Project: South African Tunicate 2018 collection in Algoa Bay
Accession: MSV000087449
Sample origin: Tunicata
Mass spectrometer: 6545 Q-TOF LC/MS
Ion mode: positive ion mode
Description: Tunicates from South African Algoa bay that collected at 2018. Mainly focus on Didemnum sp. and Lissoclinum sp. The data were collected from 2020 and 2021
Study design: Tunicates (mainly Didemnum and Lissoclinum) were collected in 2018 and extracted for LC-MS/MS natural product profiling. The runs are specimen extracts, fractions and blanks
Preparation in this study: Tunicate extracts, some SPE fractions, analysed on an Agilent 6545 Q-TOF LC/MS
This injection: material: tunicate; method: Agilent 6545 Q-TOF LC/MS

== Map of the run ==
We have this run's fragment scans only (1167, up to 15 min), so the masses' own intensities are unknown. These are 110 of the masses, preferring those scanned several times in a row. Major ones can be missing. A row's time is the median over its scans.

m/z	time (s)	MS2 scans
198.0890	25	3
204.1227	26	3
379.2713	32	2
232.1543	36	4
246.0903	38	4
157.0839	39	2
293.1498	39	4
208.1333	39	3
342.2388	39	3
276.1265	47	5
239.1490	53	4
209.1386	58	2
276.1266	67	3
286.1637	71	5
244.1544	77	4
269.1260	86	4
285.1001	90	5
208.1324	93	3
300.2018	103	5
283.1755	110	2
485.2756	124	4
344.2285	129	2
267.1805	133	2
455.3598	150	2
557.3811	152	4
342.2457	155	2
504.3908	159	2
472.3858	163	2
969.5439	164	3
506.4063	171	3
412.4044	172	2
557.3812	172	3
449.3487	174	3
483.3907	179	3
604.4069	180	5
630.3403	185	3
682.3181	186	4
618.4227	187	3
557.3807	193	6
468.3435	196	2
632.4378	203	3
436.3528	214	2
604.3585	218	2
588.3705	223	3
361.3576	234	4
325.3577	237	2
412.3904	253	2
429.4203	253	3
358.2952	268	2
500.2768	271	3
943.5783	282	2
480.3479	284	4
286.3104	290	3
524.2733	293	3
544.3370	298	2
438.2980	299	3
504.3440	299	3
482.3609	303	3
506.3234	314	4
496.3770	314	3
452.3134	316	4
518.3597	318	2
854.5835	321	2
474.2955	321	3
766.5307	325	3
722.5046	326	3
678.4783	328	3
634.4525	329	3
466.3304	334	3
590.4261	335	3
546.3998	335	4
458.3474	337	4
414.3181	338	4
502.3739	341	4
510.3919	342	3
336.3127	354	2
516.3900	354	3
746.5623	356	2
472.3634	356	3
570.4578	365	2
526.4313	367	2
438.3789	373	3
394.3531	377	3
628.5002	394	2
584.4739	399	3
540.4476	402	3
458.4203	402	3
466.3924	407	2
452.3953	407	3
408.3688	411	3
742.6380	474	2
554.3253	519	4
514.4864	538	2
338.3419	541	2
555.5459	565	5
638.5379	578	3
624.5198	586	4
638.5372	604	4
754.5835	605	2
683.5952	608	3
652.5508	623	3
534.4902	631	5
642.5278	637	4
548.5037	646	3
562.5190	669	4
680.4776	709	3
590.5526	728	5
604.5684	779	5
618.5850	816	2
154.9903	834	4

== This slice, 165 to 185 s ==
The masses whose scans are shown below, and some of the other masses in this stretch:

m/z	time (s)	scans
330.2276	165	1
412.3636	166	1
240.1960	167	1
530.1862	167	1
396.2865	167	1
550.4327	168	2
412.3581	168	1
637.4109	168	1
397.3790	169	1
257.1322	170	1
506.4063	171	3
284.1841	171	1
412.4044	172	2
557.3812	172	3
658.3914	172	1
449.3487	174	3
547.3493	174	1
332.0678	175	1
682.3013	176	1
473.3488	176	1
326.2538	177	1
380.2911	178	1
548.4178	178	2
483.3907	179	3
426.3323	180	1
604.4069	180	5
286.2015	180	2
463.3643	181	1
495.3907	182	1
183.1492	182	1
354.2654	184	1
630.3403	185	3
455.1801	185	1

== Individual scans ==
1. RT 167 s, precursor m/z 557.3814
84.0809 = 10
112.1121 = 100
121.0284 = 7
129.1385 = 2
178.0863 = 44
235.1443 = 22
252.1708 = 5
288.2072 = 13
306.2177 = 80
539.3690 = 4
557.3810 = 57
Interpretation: Likely formula C30H48N6O4 ([M+H]+, ion C30H49N6O4+). (p = 0.99). Class: Benzene and substituted derivatives.
Candidates for C30H48N6O4 [M+H]+, with the chance of each: O=C(NCCCNCCCNCCCCNCCCNCCCNC(=O)c1ccccc1O)c1ccccc1O (in silico), p=0.15; O=C(NCCCNCCCNCCCCNCCCNCCCNC(=O)c1ccc(O)cc1)c1ccc(O)cc1 (in silico), p=0.05; none of these, p=0.80
Peaks: 84.0809 = C5H10N+; 112.1121 = C7H14N+; 121.0284 = C7H5O2+; 178.0863 = C10H12NO2+; 235.1443 = C13H19N2O2+; 252.1708 = C13H22N3O2+; 288.2072 = C17H26N3O+; 306.2177 = C17H28N3O2+; 539.3690 = C30H47N6O3+ loss of H2O; 557.3810 = precursor

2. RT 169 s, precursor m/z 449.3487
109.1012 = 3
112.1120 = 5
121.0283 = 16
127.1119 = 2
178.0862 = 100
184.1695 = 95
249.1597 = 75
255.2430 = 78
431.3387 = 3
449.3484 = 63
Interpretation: Likely formula C25H44N4O3 ([M+H]+, ion C25H45N4O3+). (p = 0.99).
Candidates for C25H44N4O3 [M+H]+, with the chance of each: CCCCCCCC(=O)NCCCNCCCCNCCCNC(=O)c1ccc(O)cc1 (in silico), p=0.23; none of these, p=0.77
Peaks: 112.1120 = C7H14N+; 121.0283 = C7H5O2+; 178.0862 = C10H12NO2+; 184.1695 = C11H22NO+; 249.1597 = C14H21N2O2+; 255.2430 = C15H31N2O+; 449.3484 = precursor

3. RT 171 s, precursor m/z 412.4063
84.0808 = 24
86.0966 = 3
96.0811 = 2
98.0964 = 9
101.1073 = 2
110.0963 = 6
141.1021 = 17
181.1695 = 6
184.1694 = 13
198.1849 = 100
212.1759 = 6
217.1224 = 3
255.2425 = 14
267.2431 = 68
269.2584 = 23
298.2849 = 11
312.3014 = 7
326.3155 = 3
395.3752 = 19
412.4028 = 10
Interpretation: By mass alone: 110.0963 C7H12N+, 98.0964 C6H12N+, 84.0808 C5H10N+. Formula: undetermined. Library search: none.

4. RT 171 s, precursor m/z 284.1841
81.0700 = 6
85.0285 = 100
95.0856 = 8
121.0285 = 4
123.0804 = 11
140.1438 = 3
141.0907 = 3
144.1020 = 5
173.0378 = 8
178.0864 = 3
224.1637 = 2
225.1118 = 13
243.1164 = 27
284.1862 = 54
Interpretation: CAR 8:2, C15H25NO4, [M+H]+; acylcarnitine by its class-specific fragments.
Peaks: 81.0700 = C6H9+; 85.0285 = C4H5O2+; 95.0856 = C7H11+; 123.0804 = C8H11O+; 144.1020 = C7H14NO2+; 225.1118 = C12H17O4+ loss of C3H9N; 284.1862 = precursor

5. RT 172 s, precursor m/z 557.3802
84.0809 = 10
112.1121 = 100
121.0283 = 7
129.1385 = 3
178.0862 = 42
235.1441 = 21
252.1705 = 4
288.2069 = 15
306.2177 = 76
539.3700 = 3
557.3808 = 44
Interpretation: Likely formula C30H48N6O4 ([M+H]+, ion C30H49N6O4+). (p = 0.99).
Candidates for C30H48N6O4 [M+H]+, with the chance of each: O=C(NCCCNCCCNCCCCNCCCNCCCNC(=O)c1ccccc1O)c1ccccc1O (in silico), p=0.15; O=C(NCCCNCCCNCCCCNCCCNCCCNC(=O)c1ccc(O)cc1)c1ccc(O)cc1 (in silico), p=0.05; none of these, p=0.80
Peaks: 84.0809 = C5H10N+; 112.1121 = C7H14N+; 121.0283 = C7H5O2+; 178.0862 = C10H12NO2+; 235.1441 = C13H19N2O2+; 288.2069 = C17H26N3O+; 306.2177 = C17H28N3O2+; 557.3808 = precursor

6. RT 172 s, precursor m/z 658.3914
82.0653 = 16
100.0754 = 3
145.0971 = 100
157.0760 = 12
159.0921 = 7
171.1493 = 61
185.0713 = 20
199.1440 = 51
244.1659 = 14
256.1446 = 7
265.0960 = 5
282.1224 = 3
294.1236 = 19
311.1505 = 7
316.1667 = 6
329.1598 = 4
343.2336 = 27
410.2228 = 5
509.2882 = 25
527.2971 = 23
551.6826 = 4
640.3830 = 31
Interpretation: Neutral losses: H2O to 640.3830. By mass alone: 171.1493 C9H19N2O+, 157.0760 C10H9N2+, 145.0971 C6H13N2O2+, 82.0653 C5H8N+. Formula candidates: C32H56N3O11+, score 0.18. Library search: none.

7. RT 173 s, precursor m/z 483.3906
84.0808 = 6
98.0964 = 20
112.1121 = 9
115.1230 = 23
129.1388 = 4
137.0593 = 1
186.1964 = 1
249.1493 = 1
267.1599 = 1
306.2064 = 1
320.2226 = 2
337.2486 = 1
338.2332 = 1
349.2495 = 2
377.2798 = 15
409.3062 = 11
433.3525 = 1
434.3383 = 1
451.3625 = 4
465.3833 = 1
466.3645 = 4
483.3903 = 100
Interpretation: Likely formula C26H50N4O4 ([M+H]+, ion C26H51N4O4+). (p = 0.85).
Peaks: 84.0808 = C5H10N+; 98.0964 = C6H12N+; 112.1121 = C7H14N+; 115.1230 = C6H15N2+; 129.1388 = C7H17N2+; 137.0593 = C8H9O2+; 186.1964 = C10H24N3+; 249.1493 = C15H21O3+; 267.1599 = C15H23O4+; 337.2486 = C19H33N2O3+; 338.2332 = C19H32NO4+; 409.3062 = C23H41N2O4+ loss of C3H10N2; 433.3525 = C25H45N4O2+; 434.3383 = C25H44N3O3+; 451.3625 = C25H47N4O3+ loss of CH4O; 466.3645 = C26H48N3O4+ loss of NH3; 483.3903 = precursor

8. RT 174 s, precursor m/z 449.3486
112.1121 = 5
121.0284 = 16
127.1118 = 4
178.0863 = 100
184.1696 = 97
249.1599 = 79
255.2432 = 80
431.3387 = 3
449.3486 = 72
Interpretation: Likely formula C25H44N4O3 ([M+H]+, ion C25H45N4O3+). (p = 0.99).
Candidates for C25H44N4O3 [M+H]+, with the chance of each: CCCCCCCC(=O)NCCCNCCCCNCCCNC(=O)c1ccc(O)cc1 (in silico), p=0.23; none of these, p=0.77
Peaks: 112.1121 = C7H14N+; 121.0284 = C7H5O2+; 127.1118 = C8H15O+; 178.0863 = C10H12NO2+; 184.1696 = C11H22NO+; 249.1599 = C14H21N2O2+; 255.2432 = C15H31N2O+; 449.3486 = precursor

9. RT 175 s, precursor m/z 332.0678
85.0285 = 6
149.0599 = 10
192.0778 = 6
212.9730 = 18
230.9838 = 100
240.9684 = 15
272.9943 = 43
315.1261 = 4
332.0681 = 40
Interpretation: Neutral losses: C3H9N to 272.9943. By mass alone: 85.0285 C4H5O2+. Formula candidates: C13H15N3NaO4S+, score 0.10. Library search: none.

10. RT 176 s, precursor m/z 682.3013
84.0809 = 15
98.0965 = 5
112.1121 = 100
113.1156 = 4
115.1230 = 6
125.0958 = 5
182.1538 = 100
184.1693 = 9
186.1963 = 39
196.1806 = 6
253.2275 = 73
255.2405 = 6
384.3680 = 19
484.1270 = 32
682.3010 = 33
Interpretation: Tentative composition C36H40F4N5O4+. (p = 0.51).
Candidates for C36H39F4N5O4 [M+H]+, with the chance of each: CCOc1cc(C=C2CC(NC(=O)c3cnc(NCC4CCCN4CC)nc3)CC(=Cc3cc(F)c(F)c(OCC)c3)C2=O)cc(F)c1F, p=0.35; CCN1CCCC1CNc1nc(C)c(C(=O)NC2CC(=Cc3cc(F)c(F)c(OC)c3)C(=O)C(=Cc3cc(F)c(F)c(OC)c3)C2)c(C)n1, p=0.11; none of these, p=0.54
Peaks: 84.0809 = C5H10N+; 98.0965 = C6H12N+; 112.1121 = C7H14N+; 115.1230 = C6H15N2+; 125.0958 = C8H13O+; 182.1538 = C11H20NO+; 184.1693 = C11H22NO+; 186.1963 = C10H24N3+; 196.1806 = C11H22N3+; 253.2275 = C15H29N2O+; 484.1270 = C25H18F4N3O3+; 682.3010 = precursor

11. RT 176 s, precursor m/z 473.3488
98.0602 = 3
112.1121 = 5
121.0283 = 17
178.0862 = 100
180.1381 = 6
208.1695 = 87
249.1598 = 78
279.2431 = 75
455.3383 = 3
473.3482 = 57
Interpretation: Likely formula C27H44N4O3 ([M+H]+, ion C27H45N4O3+). (p = 0.88). Class: Benzene and substituted derivatives.
Peaks: 112.1121 = C7H14N+; 121.0283 = C7H5O2+; 178.0862 = C10H12NO2+; 180.1381 = C11H18NO+; 208.1695 = C13H22NO+; 249.1598 = C14H21N2O2+; 279.2431 = C17H31N2O+; 473.3482 = precursor

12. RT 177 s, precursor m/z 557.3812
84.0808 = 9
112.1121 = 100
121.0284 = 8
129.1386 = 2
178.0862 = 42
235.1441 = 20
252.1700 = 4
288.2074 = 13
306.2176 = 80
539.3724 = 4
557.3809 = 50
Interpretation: Likely formula C30H48N6O4 ([M+H]+, ion C30H49N6O4+). (p = 0.99).
Candidates for C30H48N6O4 [M+H]+, with the chance of each: O=C(NCCCNCCCNCCCCNCCCNCCCNC(=O)c1ccccc1O)c1ccccc1O (in silico), p=0.15; O=C(NCCCNCCCNCCCCNCCCNCCCNC(=O)c1ccc(O)cc1)c1ccc(O)cc1 (in silico), p=0.05; none of these, p=0.80
Peaks: 84.0808 = C5H10N+; 112.1121 = C7H14N+; 121.0284 = C7H5O2+; 178.0862 = C10H12NO2+; 235.1441 = C13H19N2O2+; 288.2074 = C17H26N3O+; 306.2176 = C17H28N3O2+; 557.3809 = precursor

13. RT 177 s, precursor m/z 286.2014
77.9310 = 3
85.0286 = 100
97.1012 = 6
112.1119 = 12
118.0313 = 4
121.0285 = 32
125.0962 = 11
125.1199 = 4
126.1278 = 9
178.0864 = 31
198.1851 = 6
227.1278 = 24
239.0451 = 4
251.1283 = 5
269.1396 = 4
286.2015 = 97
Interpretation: Ion formula C15H28NO4+; adduct and structure open. (p = 0.99). Class: Fatty Acyls.
Peaks: 85.0286 = C4H5O2+; 97.1012 = C7H13+; 112.1119 = C7H14N+; 121.0285 = C7H5O2+; 125.0962 = C8H13O+; 126.1278 = C8H16N+; 198.1851 = C12H24NO+ loss of C3H4O3; 227.1278 = C12H19O4+ loss of C3H9N; 286.2015 = precursor

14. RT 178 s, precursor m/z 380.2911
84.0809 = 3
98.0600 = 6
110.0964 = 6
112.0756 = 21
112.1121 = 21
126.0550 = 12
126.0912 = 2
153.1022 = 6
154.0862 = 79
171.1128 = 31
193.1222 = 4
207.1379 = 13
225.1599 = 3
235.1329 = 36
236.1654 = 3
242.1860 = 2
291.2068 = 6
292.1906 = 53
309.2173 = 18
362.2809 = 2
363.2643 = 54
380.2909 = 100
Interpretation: Likely formula C21H37N3O3 ([M+H]+, ion C21H38N3O3+). (p = 0.96).
Peaks: 98.0600 = C5H8NO+; 110.0964 = C7H12N+; 112.0756 = C6H10NO+; 112.1121 = C7H14N+; 126.0550 = C6H8NO2+; 153.1022 = C8H13N2O+; 154.0862 = C8H12NO2+; 171.1128 = C8H15N2O2+; 193.1222 = C12H17O2+; 207.1379 = C13H19O2+; 225.1599 = C12H21N2O2+; 235.1329 = C14H19O3+; 291.2068 = C17H27N2O2+ loss of C4H11NO; 292.1906 = C17H26NO3+ loss of C4H12N2; 309.2173 = C17H29N2O3+ loss of C4H9N; 363.2643 = C21H35N2O3+ loss of NH3; 380.2909 = precursor

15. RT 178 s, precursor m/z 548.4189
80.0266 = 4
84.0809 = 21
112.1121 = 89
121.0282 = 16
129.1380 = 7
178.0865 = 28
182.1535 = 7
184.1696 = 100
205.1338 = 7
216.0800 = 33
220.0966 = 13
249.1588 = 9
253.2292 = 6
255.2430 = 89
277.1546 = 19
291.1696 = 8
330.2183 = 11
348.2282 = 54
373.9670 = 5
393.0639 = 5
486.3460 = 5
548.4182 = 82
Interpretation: Likely formula C30H53N5O4 ([M+H]+, ion C30H54N5O4+). (p = 0.96).
Peaks: 84.0809 = C5H10N+; 112.1121 = C7H14N+; 121.0282 = C7H5O2+; 129.1380 = C7H17N2+; 178.0865 = C10H12NO2+; 182.1535 = C11H20NO+; 184.1696 = C11H22NO+; 205.1338 = C12H17N2O+; 216.0800 = C16H10N+; 220.0966 = C12H14NO3+; 249.1588 = C14H21N2O2+; 255.2430 = C15H31N2O+; 277.1546 = C15H21N2O3+; 291.1696 = C16H23N2O3+; 330.2183 = C19H28N3O2+; 348.2282 = C19H30N3O3+; 548.4182 = precursor

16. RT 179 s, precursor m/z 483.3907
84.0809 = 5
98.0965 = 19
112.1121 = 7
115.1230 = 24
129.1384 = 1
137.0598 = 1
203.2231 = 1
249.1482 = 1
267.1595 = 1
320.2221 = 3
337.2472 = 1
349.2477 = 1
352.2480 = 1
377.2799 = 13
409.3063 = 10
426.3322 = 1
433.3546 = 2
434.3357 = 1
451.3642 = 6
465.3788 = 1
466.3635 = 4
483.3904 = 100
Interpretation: Likely formula C26H50N4O4 ([M+H]+, ion C26H51N4O4+). (p = 0.85).
Peaks: 84.0809 = C5H10N+; 98.0965 = C6H12N+; 112.1121 = C7H14N+; 115.1230 = C6H15N2+; 137.0598 = C8H9O2+; 249.1482 = C15H21O3+; 267.1595 = C15H23O4+; 337.2472 = C19H33N2O3+; 409.3063 = C23H41N2O4+ loss of C3H10N2; 426.3322 = C23H44N3O4+ loss of C3H7N; 433.3546 = C25H45N4O2+; 434.3357 = C25H44N3O3+; 451.3642 = C25H47N4O3+ loss of CH4O; 466.3635 = C26H48N3O4+ loss of NH3; 483.3904 = precursor

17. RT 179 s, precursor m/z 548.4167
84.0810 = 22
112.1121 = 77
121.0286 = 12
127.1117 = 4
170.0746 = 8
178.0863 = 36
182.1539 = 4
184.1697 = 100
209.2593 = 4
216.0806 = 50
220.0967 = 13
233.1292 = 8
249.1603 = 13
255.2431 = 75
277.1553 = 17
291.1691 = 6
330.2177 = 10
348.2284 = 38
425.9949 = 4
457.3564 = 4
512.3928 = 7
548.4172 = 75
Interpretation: Likely formula C30H53N5O4 ([M+H]+, ion C30H54N5O4+). (p = 0.96).
Peaks: 84.0810 = C5H10N+; 112.1121 = C7H14N+; 121.0286 = C7H5O2+; 127.1117 = C8H15O+; 178.0863 = C10H12NO2+; 182.1539 = C11H20NO+; 184.1697 = C11H22NO+; 216.0806 = C16H10N+; 220.0967 = C12H14NO3+; 233.1292 = C13H17N2O2+; 249.1603 = C14H21N2O2+; 255.2431 = C15H31N2O+; 277.1553 = C15H21N2O3+; 330.2177 = C19H28N3O2+; 348.2284 = C19H30N3O3+; 548.4172 = precursor

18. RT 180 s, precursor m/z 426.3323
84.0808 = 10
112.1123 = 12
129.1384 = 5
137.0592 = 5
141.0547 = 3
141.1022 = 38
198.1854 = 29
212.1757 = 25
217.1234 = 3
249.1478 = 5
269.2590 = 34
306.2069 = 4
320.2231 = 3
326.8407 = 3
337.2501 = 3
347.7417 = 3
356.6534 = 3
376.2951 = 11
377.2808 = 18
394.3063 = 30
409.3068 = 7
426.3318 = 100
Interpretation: Tentative composition C23H44N3O4+. (p = 0.82).
Peaks: 84.0808 = C5H10N+; 112.1123 = C7H14N+; 129.1384 = C7H17N2+; 137.0592 = C8H9O2+; 141.0547 = C7H9O3+; 141.1022 = C7H13N2O+; 198.1854 = C12H24NO+; 212.1757 = C11H22N3O+; 217.1234 = C14H17O2+; 269.2590 = C16H33N2O+; 337.2501 = C19H33N2O3+ loss of C4H11NO; 376.2951 = C22H38N3O2+; 377.2808 = C22H37N2O3+; 394.3063 = C22H40N3O3+ loss of CH4O; 409.3068 = C23H41N2O4+ loss of NH3; 426.3318 = precursor

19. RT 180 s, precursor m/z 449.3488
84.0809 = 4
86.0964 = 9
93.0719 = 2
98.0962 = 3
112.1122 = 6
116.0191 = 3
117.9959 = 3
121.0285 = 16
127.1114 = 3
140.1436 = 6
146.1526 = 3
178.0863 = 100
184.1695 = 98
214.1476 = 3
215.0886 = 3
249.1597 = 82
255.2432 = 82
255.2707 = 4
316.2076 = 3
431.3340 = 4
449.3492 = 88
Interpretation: Likely formula C25H44N4O3 ([M+H]+, ion C25H45N4O3+). (p = 0.98).
Candidates for C25H44N4O3 [M+H]+, with the chance of each: CCCCCCCC(=O)NCCCNCCCCNCCCNC(=O)c1ccc(O)cc1 (in silico), p=0.23; none of these, p=0.77
Peaks: 86.0964 = C5H12N+; 112.1122 = C7H14N+; 121.0285 = C7H5O2+; 140.1436 = C9H18N+; 178.0863 = C10H12NO2+; 184.1695 = C11H22NO+; 249.1597 = C14H21N2O2+; 255.2432 = C15H31N2O+; 449.3492 = precursor

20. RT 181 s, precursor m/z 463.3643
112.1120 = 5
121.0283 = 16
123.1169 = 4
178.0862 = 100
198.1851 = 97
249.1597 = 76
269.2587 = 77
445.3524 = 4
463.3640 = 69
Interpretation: Likely formula C26H46N4O3 ([M+H]+, ion C26H47N4O3+). (p = 0.99). Class: Benzene and substituted derivatives.
Candidates for C26H46N4O3 [M+H]+, with the chance of each: CCCCCCCCC(=O)NCCCNCCCCNCCCNC(=O)c1ccc(O)cc1 (in silico), p=0.13; none of these, p=0.87
Peaks: 112.1120 = C7H14N+; 121.0283 = C7H5O2+; 123.1169 = C9H15+; 178.0862 = C10H12NO2+; 198.1851 = C12H24NO+; 249.1597 = C14H21N2O2+; 269.2587 = C16H33N2O+; 463.3640 = precursor

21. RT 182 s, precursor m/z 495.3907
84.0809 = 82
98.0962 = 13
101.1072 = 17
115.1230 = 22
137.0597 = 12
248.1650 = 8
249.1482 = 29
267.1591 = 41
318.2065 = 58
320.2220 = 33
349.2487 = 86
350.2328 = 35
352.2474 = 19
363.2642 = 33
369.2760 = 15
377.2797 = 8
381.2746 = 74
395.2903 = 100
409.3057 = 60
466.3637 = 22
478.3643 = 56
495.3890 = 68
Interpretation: Ion formula C27H51N4O4+; adduct and structure open. (p = 0.96).
Peaks: 84.0809 = C5H10N+; 98.0962 = C6H12N+; 101.1072 = C5H13N2+; 115.1230 = C6H15N2+; 137.0597 = C8H9O2+; 248.1650 = C15H22NO2+; 249.1482 = C15H21O3+; 320.2220 = C19H30NO3+; 349.2487 = C20H33N2O3+; 350.2328 = C20H32NO4+; 352.2474 = C20H34NO4+; 363.2642 = C21H35N2O3+; 369.2760 = C20H37N2O4+; 377.2797 = C22H37N2O3+; 381.2746 = C21H37N2O4+; 395.2903 = C22H39N2O4+; 409.3057 = C23H41N2O4+ loss of C4H10N2; 466.3637 = C26H48N3O4+ loss of CH3N; 478.3643 = C27H48N3O4+ loss of NH3; 495.3890 = precursor

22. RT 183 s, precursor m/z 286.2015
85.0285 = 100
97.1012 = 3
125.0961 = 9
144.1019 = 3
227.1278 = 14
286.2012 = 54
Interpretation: Ion formula C15H28NO4+; adduct and structure open. (p = 1.00).
Peaks: 85.0285 = C4H5O2+; 125.0961 = C8H13O+; 227.1278 = C12H19O4+ loss of C3H9N; 286.2012 = precursor

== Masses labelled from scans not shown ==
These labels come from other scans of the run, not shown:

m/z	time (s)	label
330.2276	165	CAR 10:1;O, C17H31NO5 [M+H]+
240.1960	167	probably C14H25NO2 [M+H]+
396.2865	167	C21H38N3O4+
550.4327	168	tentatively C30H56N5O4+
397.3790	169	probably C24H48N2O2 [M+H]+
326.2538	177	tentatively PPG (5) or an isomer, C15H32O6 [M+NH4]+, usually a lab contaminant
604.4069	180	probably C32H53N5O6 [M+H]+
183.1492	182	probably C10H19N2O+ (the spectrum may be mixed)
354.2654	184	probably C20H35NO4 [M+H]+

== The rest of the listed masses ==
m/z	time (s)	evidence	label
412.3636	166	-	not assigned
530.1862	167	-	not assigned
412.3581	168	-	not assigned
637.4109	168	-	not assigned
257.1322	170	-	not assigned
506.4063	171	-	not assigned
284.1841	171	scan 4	CAR 8:2, C15H25NO4 [M+H]+
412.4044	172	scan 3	not assigned
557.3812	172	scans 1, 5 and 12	probably C30H48N6O4 [M+H]+
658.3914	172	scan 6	not assigned
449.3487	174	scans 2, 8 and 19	probably C25H44N4O3 [M+H]+
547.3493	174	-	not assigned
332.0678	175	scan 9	not assigned
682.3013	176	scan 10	tentatively C36H40F4N5O4+
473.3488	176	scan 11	probably C27H44N4O3 [M+H]+
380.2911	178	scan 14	probably C21H37N3O3 [M+H]+
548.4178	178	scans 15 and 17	probably C30H53N5O4 [M+H]+
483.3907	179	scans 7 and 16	probably C26H50N4O4 [M+H]+
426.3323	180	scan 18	tentatively C23H44N3O4+
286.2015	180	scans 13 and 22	C15H28NO4+
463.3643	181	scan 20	probably C26H46N4O3 [M+H]+
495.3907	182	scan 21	C27H51N4O4+
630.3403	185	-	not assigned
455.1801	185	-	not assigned